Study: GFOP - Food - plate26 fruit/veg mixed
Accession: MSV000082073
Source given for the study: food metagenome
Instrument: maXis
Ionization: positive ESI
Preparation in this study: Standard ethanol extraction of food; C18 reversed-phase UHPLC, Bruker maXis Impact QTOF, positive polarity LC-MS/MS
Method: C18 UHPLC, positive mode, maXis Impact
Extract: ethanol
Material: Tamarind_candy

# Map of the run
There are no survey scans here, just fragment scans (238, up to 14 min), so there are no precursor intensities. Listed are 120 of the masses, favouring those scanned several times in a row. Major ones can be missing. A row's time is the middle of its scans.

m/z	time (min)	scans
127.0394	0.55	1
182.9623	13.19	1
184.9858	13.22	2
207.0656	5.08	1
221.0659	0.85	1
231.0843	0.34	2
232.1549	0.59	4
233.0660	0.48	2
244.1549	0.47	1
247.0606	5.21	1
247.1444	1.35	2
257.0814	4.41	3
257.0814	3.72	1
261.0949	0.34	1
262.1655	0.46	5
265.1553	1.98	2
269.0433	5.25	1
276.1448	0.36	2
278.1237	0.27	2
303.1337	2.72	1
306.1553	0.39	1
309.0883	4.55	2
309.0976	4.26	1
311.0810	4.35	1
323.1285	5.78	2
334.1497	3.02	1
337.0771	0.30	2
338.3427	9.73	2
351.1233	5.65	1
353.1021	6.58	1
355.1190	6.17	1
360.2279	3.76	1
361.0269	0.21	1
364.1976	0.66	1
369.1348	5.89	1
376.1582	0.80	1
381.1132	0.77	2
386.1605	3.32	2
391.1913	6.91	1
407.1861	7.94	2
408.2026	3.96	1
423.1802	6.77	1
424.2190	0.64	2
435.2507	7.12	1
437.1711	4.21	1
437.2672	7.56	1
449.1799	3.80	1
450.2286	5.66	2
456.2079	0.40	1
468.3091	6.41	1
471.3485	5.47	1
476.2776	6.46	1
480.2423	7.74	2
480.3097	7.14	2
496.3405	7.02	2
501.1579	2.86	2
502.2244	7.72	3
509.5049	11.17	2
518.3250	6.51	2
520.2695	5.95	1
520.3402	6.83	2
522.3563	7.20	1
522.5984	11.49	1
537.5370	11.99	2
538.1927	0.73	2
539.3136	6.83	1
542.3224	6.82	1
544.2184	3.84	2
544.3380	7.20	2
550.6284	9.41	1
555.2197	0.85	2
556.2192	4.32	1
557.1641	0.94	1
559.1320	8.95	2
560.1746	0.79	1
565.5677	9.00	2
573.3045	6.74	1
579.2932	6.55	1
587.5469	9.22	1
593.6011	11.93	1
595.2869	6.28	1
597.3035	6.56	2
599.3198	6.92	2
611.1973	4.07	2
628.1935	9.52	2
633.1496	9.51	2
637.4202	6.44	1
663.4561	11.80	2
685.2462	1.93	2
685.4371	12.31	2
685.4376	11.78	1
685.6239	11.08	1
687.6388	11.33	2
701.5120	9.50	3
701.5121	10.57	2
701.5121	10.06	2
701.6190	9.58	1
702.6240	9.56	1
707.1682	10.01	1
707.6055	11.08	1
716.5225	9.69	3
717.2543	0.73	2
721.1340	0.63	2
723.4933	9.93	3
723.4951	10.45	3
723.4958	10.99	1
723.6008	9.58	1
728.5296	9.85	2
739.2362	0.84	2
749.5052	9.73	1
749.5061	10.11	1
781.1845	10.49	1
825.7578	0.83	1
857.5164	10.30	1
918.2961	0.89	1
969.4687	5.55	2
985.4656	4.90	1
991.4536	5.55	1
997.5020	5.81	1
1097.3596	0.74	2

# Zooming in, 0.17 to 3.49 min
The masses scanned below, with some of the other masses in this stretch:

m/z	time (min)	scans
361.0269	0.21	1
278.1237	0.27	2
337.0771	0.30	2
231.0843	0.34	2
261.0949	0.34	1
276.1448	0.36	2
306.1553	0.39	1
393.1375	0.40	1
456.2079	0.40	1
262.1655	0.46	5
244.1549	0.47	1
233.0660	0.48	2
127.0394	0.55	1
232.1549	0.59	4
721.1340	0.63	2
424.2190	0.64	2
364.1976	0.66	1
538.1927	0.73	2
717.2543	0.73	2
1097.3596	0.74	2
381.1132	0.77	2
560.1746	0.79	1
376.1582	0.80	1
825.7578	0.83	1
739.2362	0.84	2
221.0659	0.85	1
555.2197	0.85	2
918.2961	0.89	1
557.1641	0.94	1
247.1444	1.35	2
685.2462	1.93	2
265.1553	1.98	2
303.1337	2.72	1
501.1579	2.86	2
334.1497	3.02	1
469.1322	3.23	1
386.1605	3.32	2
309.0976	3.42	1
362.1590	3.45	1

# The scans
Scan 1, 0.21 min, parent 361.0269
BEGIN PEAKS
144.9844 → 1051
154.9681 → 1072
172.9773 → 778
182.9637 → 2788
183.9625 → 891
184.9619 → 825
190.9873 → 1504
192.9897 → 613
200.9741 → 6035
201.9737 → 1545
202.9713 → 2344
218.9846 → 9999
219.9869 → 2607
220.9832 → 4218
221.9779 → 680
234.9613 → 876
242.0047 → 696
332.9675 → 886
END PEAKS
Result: Reads as inorganic or metal-containing ion.

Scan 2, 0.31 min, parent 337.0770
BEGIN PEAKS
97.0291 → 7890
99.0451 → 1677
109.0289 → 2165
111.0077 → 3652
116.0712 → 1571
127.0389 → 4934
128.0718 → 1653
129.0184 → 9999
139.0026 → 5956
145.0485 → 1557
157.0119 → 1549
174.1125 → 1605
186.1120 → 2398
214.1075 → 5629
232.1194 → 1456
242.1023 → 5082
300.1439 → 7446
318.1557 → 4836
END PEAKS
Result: Tentative composition C12H17O11+.

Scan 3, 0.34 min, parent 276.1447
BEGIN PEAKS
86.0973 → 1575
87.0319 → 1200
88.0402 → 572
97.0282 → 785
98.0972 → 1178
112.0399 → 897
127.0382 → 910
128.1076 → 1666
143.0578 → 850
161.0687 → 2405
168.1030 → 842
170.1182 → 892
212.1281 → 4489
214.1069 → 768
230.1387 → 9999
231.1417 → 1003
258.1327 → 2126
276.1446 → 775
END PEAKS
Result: The ion is C12H22NO6+. Class: Carboxylic acids and derivatives.
Peak formulas, by exact mass:
276.1446 precursor
230.1387 C11H20NO4+ (loss of CH2O2)
212.1281 C11H18NO3+ (loss of CH2O2 + H2O)
170.1182 C9H16NO2+ (loss of C3H6O4)
168.1030 C9H14NO2+ (loss of C3H8O4)
128.1076 C7H14NO+ (loss of C5H8O5)
112.0399 C5H6NO2+ (loss of C7H16O4)
98.0972 C6H12N+ (loss of C6H10O6)
97.0282 C5H5O2+ (loss of C7H17NO4)
88.0402 C3H6NO2+ (loss of C9H16O4)
86.0973 C5H12N+ (loss of C7H10O6)

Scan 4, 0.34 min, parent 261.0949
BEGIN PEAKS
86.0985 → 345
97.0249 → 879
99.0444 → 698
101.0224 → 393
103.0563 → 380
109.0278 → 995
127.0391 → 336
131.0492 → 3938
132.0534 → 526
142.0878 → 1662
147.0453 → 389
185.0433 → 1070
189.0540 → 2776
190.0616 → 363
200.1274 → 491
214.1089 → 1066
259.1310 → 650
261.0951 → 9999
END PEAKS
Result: The ion at 131.0492 would be the monomer if this is a proton-bound dimer. Low-mass fragments fit 99.0444 C5H7O2+. No confident formula. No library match.

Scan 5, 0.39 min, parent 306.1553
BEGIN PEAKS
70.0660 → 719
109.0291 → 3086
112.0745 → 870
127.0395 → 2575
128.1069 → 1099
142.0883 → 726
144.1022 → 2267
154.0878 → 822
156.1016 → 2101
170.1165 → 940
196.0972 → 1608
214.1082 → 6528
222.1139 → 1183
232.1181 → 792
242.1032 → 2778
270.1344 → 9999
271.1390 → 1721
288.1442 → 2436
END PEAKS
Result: Ion C13H24NO7+, likely [M+H]+ of C13H23NO7; structure open. Class: Carboxylic acids and derivatives.
Structure candidates for C13H23NO7 [M+H]+, most likely first:
CCOC(=O)C1CCCN1CC(=O)C(O)C(O)C(O)CO (in silico), p=0.15
CCOC(=O)C1CCCN1CC1(O)OC(CO)C(O)C1O (in silico), p=0.03
CCOC(=O)C1CCCN1CC1(O)OCC(O)C(O)C1O (in silico), p=0.03
something else, p=0.79
Peak formulas, by exact mass:
288.1442 C13H22NO6+ (loss of H2O)
270.1344 C13H20NO5+ (loss of 2 H2O)
242.1032 C11H16NO5+
232.1181 C10H18NO5+ (loss of C3H6O2)
222.1139 C12H16NO3+
214.1082 C10H16NO4+ (loss of C3H8O3)
196.0972 C10H14NO3+
156.1016 C8H14NO2+ (loss of C5H10O5)
144.1022 C7H14NO2+ (loss of C6H10O5)
128.1069 C7H14NO+ (loss of C6H10O6)
127.0395 C6H7O3+ (loss of C7H17NO4)
109.0291 C6H5O2+
70.0660 C4H8N+

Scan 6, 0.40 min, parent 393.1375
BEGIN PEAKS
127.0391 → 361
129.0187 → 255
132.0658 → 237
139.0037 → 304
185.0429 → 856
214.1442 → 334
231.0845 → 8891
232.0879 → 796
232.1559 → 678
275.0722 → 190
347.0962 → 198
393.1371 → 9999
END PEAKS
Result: Ion C14H26NaO11+, likely [M+Na]+ of C14H26O11; structure open. Class: Organooxygen compounds.
Structure candidates for C14H26O11 [M+Na]+, most likely first:
CCOC1OC(CO)C(O)C(O)C1OC1OC(CO)C(O)C(O)C1O, p=0.14
CCOC1(COC2(CO)OC(CO)C(O)C2O)OC(CO)C(O)C1O, p=0.08
something else, p=0.78
Peak formulas, by exact mass:
393.1371 precursor
231.0845 C8H16NaO6+ (loss of C6H10O5)
185.0429 C6H10NaO5+
127.0391 C6H7O3+

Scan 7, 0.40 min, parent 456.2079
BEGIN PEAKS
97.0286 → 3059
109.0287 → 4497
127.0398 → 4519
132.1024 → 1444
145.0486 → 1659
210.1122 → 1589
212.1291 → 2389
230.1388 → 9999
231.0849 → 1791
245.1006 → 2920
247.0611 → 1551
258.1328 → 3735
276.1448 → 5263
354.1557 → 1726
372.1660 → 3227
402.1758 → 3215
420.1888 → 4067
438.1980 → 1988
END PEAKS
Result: Losses from the precursor: H2O to 438.1980, 3 H2O to 402.1758, C6H12O6 to 276.1448, C12H20O10 to 132.1024. Low-mass fragments fit 132.1024 C6H14NO2+, 127.0398 C6H7O3+, 109.0287 C6H5O2+, 97.0286 C5H5O2+. No confident formula. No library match.

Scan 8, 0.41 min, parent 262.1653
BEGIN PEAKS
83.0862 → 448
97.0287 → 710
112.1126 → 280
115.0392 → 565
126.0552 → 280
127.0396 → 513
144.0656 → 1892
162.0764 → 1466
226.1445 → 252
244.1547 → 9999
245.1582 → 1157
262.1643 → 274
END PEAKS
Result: Ion C12H24NO5+, likely [M+H]+ of C12H23NO5; structure open. Class: Organooxygen compounds.
Structure candidates for C12H23NO5 [M+H]+, most likely first:
OC1COC(O)(CNC2CCCCC2)C(O)C1O (in silico), p=0.04
3-(cyclohexylamino)-6-(hydroxymethyl)oxane-2,4,5-triol, OCC1OC(O)C(NC2CCCCC2)C(O)C1O, p=0.04
OCC1OC(O)(CNC2CCCCC2)C(O)C1O (in silico), p=0.03
2-(cyclohexylamino)-6-(hydroxymethyl)oxane-3,4,5-triol, OCC1OC(NC2CCCCC2)C(O)C(O)C1O, p=0.03
2-(cyclohexylamino)-2-(hydroxymethyl)oxane-3,4,5-triol, OCC1(NC2CCCCC2)OCC(O)C(O)C1O, p=0.03
something else, p=0.83
Peak formulas, by exact mass:
262.1643 precursor
244.1547 C12H22NO4+ (loss of H2O)
162.0764 C6H12NO4+ (loss of C6H12O)
144.0656 C6H10NO3+ (loss of C6H14O2)
127.0396 C6H7O3+
115.0392 C5H7O3+ (loss of C7H17NO2)
97.0287 C5H5O2+
83.0862 C6H11+ (loss of C6H13NO5)

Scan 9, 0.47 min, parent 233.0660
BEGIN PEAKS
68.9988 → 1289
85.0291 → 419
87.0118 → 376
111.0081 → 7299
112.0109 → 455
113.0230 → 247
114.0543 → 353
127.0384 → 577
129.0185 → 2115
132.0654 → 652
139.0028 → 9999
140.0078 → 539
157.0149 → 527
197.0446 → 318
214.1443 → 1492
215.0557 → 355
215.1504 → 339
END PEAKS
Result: Tentative composition C9H13O7+. Class: Carboxylic acids and derivatives.
Structure candidates for C9H12O7 [M+H]+, most likely first:
2-hydroxy-2-(2-oxo-2-prop-2-enoxyethyl)butanedioic acid, C=CCOC(=O)CC(O)(CC(=O)O)C(=O)O, p=0.10
8-hydroxy-6,10-dioxo-1,5-dioxecane-8-carboxylic acid, O=C1CC(O)(C(=O)O)CC(=O)OCCCO1, p=0.05
something else, p=0.85
Peak formulas, by exact mass:
129.0185 C5H5O4+ (loss of C4H8O3)
127.0384 C6H7O3+ (loss of C3H6O4)
111.0081 C5H3O3+ (loss of C4H10O4)
85.0291 C4H5O2+ (loss of C5H8O5)

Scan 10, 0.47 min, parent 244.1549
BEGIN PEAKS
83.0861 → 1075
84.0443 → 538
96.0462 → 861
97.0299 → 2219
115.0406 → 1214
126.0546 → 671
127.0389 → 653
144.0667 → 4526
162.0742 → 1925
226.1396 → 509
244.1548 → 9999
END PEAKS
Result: Comes out with scan 8, and together they fit one molecule, C12H23NO5, as [M+H]+ there and [M+H-H2O]+ here. The ion is then C12H22NO4+.
Peak formulas, by exact mass:
244.1548 precursor
144.0667 C6H10NO3+ (loss of C6H12O)
127.0389 C6H7O3+ (loss of C6H15NO)
126.0546 C6H8NO2+ (loss of C6H14O2)
84.0443 C4H6NO+ (loss of C8H16O3)
83.0861 C6H11+ (loss of C6H11NO4)

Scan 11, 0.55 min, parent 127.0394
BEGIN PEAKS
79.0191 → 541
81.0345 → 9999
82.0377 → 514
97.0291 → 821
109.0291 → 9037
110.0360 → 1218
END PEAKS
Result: The ion is C6H7O3+.
Peak formulas, by exact mass:
110.0360 C6H6O2+•
109.0291 C6H5O2+ (loss of H2O)
97.0291 C5H5O2+ (loss of CH2O)
81.0345 C5H5O+ (loss of CH2O2)
79.0191 C5H3O+ (loss of CH4O2)

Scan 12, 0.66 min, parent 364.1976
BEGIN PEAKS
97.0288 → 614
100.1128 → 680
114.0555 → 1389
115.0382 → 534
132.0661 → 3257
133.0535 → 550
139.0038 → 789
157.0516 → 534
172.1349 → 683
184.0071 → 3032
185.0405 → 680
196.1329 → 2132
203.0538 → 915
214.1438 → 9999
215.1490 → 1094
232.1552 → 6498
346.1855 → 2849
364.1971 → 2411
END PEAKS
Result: Tentative composition C16H30NO8+.
Peak formulas, by exact mass:
364.1971 precursor
346.1855 C16H28NO7+ (loss of H2O)
232.1552 C11H22NO4+ (loss of C5H8O4)
214.1438 C11H20NO3+ (loss of C5H10O5)
196.1329 C11H18NO2+ (loss of C5H12O6)
132.0661 C5H10NO3+
114.0555 C5H8NO2+
100.1128 C6H14N+
97.0288 C5H5O2+

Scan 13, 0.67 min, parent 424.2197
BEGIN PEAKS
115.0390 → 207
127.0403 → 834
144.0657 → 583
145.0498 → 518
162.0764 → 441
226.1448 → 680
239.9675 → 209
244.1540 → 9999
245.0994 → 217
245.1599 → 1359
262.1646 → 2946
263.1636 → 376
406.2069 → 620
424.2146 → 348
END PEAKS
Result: Tentative composition C18H34NO10+.
Peak formulas, by exact mass:
424.2146 precursor
406.2069 C18H32NO9+ (loss of H2O)
262.1646 C12H24NO5+ (loss of C6H10O5)
244.1540 C12H22NO4+ (loss of C6H12O6)
226.1448 C12H20NO3+ (loss of C6H14O7)
162.0764 C6H12NO4+
145.0498 C6H9O4+
144.0657 C6H10NO3+
127.0403 C6H7O3+

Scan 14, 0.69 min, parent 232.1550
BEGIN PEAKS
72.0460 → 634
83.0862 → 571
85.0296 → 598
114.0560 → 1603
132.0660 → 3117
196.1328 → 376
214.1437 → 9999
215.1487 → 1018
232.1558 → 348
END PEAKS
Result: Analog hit: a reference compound | O=CC(NC1CCCCC1)C(O)C(O)C(O)CO | [M+H]+ | delta -30.0106 | -CH2O. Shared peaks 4, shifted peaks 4. Formula C11H21NO4, [M+H]+. The formula is firmer than the structure.
Peak formulas, by exact mass:
232.1558 precursor
214.1437 C11H20NO3+ (loss of H2O)
196.1328 C11H18NO2+ (loss of 2 H2O)
132.0660 C5H10NO3+ (loss of C6H12O)
114.0560 C5H8NO2+ (loss of C6H14O2)
85.0296 C4H5O2+ (loss of C7H17NO2)
83.0862 C6H11+ (loss of C5H11NO4)

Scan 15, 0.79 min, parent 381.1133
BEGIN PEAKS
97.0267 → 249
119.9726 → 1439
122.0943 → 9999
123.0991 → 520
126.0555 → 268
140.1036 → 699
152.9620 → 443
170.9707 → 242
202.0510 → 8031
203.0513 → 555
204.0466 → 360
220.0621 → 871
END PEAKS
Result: The ion is C12H26N2NaO6S2+. Class: Organic sulfuric acids and derivatives.
Peak formulas, by exact mass:
220.0621 C6H15NNaO4S+ (loss of C6H11NO2S)
122.0943 C6H13NNa+

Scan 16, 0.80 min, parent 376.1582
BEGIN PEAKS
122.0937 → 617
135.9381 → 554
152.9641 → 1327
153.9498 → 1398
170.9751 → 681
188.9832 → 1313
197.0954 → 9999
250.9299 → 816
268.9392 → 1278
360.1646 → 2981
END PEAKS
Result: The ion is C12H30N3O6S2+. This ion alone may not settle the call.

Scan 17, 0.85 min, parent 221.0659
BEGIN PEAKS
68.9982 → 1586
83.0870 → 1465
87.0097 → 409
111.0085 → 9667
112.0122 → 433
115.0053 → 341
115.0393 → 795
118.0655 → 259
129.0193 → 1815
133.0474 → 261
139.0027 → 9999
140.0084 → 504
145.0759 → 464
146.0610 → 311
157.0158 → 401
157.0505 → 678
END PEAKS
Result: Ion C8H13O7+, likely [M+H]+ of C8H12O7; structure open. Class: Carboxylic acids and derivatives.
Structure candidates for C8H12O7 [M+H]+, most likely first:
2-(2-ethoxy-2-oxoethyl)-2-hydroxybutanedioic acid, CCOC(=O)CC(O)(CC(=O)O)C(=O)O, p=0.40
Citronensauredimethylester, COC(=O)CC(O)(CC(=O)OC)C(=O)O, p=0.04
3-ethoxycarbonyl-3-hydroxypentanedioic acid, CCOC(=O)C(O)(CC(=O)O)CC(=O)O, p=0.03
something else, p=0.53
Peak formulas, by exact mass:
157.0505 C7H9O4+ (loss of CH2O2 + H2O)
129.0193 C5H5O4+ (loss of C3H8O3)
115.0393 C5H7O3+ (loss of C3H6O4)
111.0085 C5H3O3+
68.9982 C3HO2+ (loss of C5H12O5)

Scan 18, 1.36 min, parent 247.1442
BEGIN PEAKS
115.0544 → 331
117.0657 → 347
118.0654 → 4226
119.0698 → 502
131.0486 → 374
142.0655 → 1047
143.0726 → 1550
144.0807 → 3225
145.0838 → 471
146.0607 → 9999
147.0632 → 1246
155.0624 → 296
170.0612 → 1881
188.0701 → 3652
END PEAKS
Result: The ion is C14H19N2O2+. Class: Carboxylic acids and derivatives.
Peak formulas, by exact mass:
170.0612 C11H8NO+
146.0607 C9H8NO+ (loss of C5H11NO)
144.0807 C10H10N+ (loss of C4H9NO2)
143.0726 C10H9N+•
142.0655 C10H8N+ (loss of C4H11NO2)
118.0654 C8H8N+ (loss of C6H11NO2)

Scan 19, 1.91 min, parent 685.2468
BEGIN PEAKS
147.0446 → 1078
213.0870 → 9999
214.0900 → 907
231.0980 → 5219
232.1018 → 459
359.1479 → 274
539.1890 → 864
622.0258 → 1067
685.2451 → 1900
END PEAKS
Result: Candidate ion formulas, none certain: C31H45N2O11S2+ 0.15. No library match.

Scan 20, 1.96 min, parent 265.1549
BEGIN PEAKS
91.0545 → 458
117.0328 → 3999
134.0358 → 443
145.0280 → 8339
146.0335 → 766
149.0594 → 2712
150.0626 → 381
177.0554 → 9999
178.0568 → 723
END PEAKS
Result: The ion is C14H21N2O3+. This ion alone may not settle the call.
Peak formulas, by exact mass:
177.0554 C10H9O3+ (loss of C4H12N2)
149.0594 C9H9O2+ (loss of C5H12N2O)
145.0280 C9H5O2+
91.0545 C7H7+ (loss of C7H14N2O3)

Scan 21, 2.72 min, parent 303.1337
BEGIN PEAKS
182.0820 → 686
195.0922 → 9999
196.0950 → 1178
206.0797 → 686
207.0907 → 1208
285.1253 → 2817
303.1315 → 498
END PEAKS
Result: Tentatively Aspergillspin B, OCC(O)C(O)CC(O)c1nccc2c1[nH]c1ccccc12 (C16H18N2O4, [M+H]+). Class: Harmala alkaloids.
Structure candidates for C16H18N2O4 [M+H]+, most likely first:
Aspergillspin B, OCC(O)C(O)CC(O)c1nccc2c1[nH]c1ccccc12, p=0.62
something else, p=0.38
Peak formulas, by exact mass:
303.1315 precursor
285.1253 C16H17N2O3+ (loss of H2O)
195.0922 C13H11N2+ (loss of C3H8O4)
182.0820 C9H12NO3+ (loss of C7H7NO)

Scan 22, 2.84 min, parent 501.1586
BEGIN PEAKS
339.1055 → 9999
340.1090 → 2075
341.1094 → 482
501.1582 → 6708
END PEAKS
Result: Tentative composition C20H30NaO13+.
Structure candidates for C20H30O13 [M+Na]+, most likely first:
COC(=O)CC1C(C(=O)OC)=COC(OC2OC(CO)C(O)C(O)C2O)C1C(C)OC(C)=O, p=0.33
something else, p=0.67
Peak formulas, by exact mass:
501.1582 precursor
339.1055 C14H20NaO8+ (loss of C6H10O5)

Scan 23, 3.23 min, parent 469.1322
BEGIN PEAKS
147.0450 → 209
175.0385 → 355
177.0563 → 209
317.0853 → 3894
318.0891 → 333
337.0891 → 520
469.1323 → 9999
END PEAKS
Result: Likely Gaultherin, COC(=O)c1ccccc1OC1OC(COC2OCC(O)C(O)C2O)C(O)C(O)C1O or a close isomer (C19H26O12, [M+Na]+). Class: Organooxygen compounds.
Structure candidates for C19H26O12 [M+Na]+, most likely first:
Gaultherin, COC(=O)c1ccccc1OC1OC(COC2OCC(O)C(O)C2O)C(O)C(O)C1O, p=0.40
something else, p=0.60
Peak formulas, by exact mass:
469.1323 precursor
337.0891 C14H18NaO8+ (loss of C5H8O4)
317.0853 C11H18NaO9+ (loss of C8H8O3)
147.0450 C9H7O2+

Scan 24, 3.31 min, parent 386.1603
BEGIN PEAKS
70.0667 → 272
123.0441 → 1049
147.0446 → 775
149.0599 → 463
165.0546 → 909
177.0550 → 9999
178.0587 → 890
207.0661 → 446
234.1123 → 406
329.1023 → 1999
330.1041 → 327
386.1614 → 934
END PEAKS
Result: The ion is C21H24NO6+.
Peak formulas, by exact mass:
386.1614 precursor
329.1023 C18H17O6+ (loss of C3H7N)
234.1123 C13H16NO3+ (loss of C8H8O3)
207.0661 C11H11O4+ (loss of C10H13NO2)
177.0550 C10H9O3+
165.0546 C9H9O3+
149.0599 C9H9O2+
147.0446 C9H7O2+
123.0441 C7H7O2+

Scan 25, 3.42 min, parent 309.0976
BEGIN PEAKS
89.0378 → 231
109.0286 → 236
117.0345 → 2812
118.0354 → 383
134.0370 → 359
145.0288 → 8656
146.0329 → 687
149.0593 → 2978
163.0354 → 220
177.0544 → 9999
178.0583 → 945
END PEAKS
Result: Ion C15H17O7+, likely [M+H]+ of C15H16O7; structure open. Class: Cinnamic acids and derivatives.
Peak formulas, by exact mass:
177.0544 C10H9O3+ (loss of C5H8O4)
149.0593 C9H9O2+ (loss of C6H8O5)
145.0288 C9H5O2+ (loss of C6H12O5)
117.0345 C8H5O+ (loss of C7H12O6)

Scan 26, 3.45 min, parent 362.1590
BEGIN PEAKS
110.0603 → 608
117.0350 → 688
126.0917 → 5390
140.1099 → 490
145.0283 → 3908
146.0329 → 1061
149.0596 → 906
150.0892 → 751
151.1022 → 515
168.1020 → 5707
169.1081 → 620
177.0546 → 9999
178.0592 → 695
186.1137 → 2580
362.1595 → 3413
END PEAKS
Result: Low-mass fragments fit 126.0917 C7H12NO+, 110.0603 C6H8NO+. No confident formula. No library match.

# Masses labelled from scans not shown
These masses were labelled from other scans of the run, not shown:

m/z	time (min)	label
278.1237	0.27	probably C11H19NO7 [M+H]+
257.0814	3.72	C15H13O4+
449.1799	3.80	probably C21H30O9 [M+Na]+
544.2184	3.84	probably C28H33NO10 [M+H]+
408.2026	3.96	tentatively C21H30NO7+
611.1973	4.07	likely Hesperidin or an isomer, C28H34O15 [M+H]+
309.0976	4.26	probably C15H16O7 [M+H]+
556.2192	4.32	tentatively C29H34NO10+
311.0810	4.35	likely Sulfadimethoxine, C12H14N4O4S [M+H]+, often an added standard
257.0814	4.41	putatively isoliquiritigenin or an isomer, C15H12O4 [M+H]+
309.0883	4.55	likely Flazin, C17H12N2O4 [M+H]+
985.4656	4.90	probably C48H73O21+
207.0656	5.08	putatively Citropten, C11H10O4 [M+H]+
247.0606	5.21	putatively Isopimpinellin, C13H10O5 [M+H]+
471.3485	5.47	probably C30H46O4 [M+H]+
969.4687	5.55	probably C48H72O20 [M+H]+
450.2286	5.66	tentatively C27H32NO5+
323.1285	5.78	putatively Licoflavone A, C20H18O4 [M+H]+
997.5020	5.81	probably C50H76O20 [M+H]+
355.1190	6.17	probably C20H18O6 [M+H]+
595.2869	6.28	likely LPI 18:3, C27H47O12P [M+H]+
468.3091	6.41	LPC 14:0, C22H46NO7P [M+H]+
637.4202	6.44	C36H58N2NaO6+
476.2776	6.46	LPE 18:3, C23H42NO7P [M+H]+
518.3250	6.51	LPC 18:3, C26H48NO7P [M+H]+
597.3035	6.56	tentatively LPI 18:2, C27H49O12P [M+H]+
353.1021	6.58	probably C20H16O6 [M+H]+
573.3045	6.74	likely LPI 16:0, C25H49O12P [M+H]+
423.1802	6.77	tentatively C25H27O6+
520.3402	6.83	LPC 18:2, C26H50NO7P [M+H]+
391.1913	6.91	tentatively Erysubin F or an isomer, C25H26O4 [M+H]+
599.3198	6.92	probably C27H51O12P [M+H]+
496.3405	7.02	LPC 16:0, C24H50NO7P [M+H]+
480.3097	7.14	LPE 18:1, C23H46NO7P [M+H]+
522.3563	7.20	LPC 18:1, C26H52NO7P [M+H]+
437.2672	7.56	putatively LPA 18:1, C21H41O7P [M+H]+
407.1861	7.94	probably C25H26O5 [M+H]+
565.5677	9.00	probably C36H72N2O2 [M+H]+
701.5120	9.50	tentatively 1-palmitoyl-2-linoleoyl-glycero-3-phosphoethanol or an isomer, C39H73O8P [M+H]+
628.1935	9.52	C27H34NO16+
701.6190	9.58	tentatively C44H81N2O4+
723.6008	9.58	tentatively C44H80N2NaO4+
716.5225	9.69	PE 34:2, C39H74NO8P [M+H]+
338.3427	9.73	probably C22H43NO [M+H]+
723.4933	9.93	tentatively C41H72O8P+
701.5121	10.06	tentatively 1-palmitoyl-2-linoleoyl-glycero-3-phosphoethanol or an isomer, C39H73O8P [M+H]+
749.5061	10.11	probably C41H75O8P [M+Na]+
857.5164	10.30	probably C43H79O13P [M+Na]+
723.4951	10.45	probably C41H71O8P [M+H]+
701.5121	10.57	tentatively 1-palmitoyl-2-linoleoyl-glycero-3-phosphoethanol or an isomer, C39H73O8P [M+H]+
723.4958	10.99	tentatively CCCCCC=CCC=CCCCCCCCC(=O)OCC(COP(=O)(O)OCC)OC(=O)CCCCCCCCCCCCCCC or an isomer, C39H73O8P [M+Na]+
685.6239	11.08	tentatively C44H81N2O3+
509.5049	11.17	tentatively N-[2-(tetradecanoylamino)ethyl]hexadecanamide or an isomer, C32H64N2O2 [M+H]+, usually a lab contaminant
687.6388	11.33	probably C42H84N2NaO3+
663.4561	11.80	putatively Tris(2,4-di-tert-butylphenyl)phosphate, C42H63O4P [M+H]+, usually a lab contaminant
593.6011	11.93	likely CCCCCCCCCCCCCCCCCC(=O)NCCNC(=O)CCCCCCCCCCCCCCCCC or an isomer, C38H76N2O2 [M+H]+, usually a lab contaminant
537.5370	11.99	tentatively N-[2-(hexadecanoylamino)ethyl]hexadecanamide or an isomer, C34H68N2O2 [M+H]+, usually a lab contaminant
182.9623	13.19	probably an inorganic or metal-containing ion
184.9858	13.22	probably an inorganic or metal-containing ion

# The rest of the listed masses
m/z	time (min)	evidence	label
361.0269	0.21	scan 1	probably an inorganic or metal-containing ion
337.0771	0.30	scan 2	tentatively C12H17O11+
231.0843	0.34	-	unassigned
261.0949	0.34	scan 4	unassigned
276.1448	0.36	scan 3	C12H22NO6+
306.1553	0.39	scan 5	probably C13H23NO7 [M+H]+
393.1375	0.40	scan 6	probably C14H26O11 [M+Na]+
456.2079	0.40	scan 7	unassigned
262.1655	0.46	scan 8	probably C12H23NO5 [M+H]+
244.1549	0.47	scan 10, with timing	probably [M+H-H2O]+ of the molecule that gives 262.1655 (C12H23NO5)
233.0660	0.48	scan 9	tentatively C9H13O7+
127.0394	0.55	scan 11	C6H7O3+
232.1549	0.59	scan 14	probably C11H21NO4 [M+H]+
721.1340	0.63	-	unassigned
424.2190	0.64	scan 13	tentatively C18H34NO10+
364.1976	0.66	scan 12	tentatively C16H30NO8+
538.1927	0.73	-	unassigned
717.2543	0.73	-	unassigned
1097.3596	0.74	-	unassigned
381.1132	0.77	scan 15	C12H26N2NaO6S2+
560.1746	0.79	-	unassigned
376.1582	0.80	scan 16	probably C12H30N3O6S2+
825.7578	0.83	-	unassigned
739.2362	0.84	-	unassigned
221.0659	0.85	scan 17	probably C8H12O7 [M+H]+
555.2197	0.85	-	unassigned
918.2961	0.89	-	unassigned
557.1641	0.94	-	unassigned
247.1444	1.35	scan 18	C14H19N2O2+
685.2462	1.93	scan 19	unassigned
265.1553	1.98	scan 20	probably C14H21N2O3+
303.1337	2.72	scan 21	tentatively Aspergillspin B, C16H18N2O4 [M+H]+
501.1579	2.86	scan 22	tentatively C20H30NaO13+
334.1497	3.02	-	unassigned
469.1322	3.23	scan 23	likely Gaultherin or an isomer, C19H26O12 [M+Na]+
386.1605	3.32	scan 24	C21H24NO6+
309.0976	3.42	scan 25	probably C15H16O7 [M+H]+
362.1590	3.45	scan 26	unassigned
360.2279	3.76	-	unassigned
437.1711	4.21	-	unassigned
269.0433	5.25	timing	probably [M+Na]+ of the molecule that gives 247.0606 (putatively Isopimpinellin)
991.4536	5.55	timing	probably [M+Na]+ of the molecule that gives 969.4687 (C48H72O20)
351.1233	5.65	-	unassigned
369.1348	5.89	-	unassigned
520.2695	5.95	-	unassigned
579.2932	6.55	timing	probably [M+H-H2O]+ of the molecule that gives 597.3035 (tentatively LPI 18:2)
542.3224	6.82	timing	probably [M+Na]+ of the molecule that gives 520.3402 (LPC 18:2)
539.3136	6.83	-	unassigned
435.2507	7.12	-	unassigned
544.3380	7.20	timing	probably [M+Na]+ of the molecule that gives 522.3563 (LPC 18:1)
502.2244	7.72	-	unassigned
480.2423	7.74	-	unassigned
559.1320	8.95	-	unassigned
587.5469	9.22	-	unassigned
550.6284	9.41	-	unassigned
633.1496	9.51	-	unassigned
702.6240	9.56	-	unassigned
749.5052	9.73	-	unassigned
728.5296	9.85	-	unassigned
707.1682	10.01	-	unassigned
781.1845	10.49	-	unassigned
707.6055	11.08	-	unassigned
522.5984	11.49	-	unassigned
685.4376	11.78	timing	probably [M+Na]+ of the molecule that gives 663.4561 (putatively Tris(2,4-di-tert-butylphenyl)phosphate), usually a lab contaminant
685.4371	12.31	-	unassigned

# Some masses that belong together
- At 0.46 min, 2 masses probably come from one molecule, C12H23NO5: 262.1655 [M+H]+ and 244.1549 [M+H-H2O]+.
- At 5.21 min, 2 masses probably come from one molecule, putatively Isopimpinellin (C13H10O5): 247.0606 [M+H]+ and 269.0433 [M+Na]+.
- At 5.55 min, 2 masses probably come from one molecule, C48H72O20: 969.4687 [M+H]+ and 991.4536 [M+Na]+.
- At 6.56 min, 2 masses probably come from one molecule, tentatively LPI 18:2 (C27H49O12P): 597.3035 [M+H]+ and 579.2932 [M+H-H2O]+.
- At 6.83 min, 2 masses probably come from one molecule, LPC 18:2 (C26H50NO7P): 520.3402 [M+H]+ and 542.3224 [M+Na]+.
- At 7.20 min, 2 masses probably come from one molecule, LPC 18:1 (C26H52NO7P): 522.3563 [M+H]+ and 544.3380 [M+Na]+.
- At 11.80 min, 2 masses probably come from one molecule, putatively Tris(2,4-di-tert-butylphenyl)phosphate (C42H63O4P), usually a lab contaminant: 663.4561 [M+H]+ and 685.4376 [M+Na]+.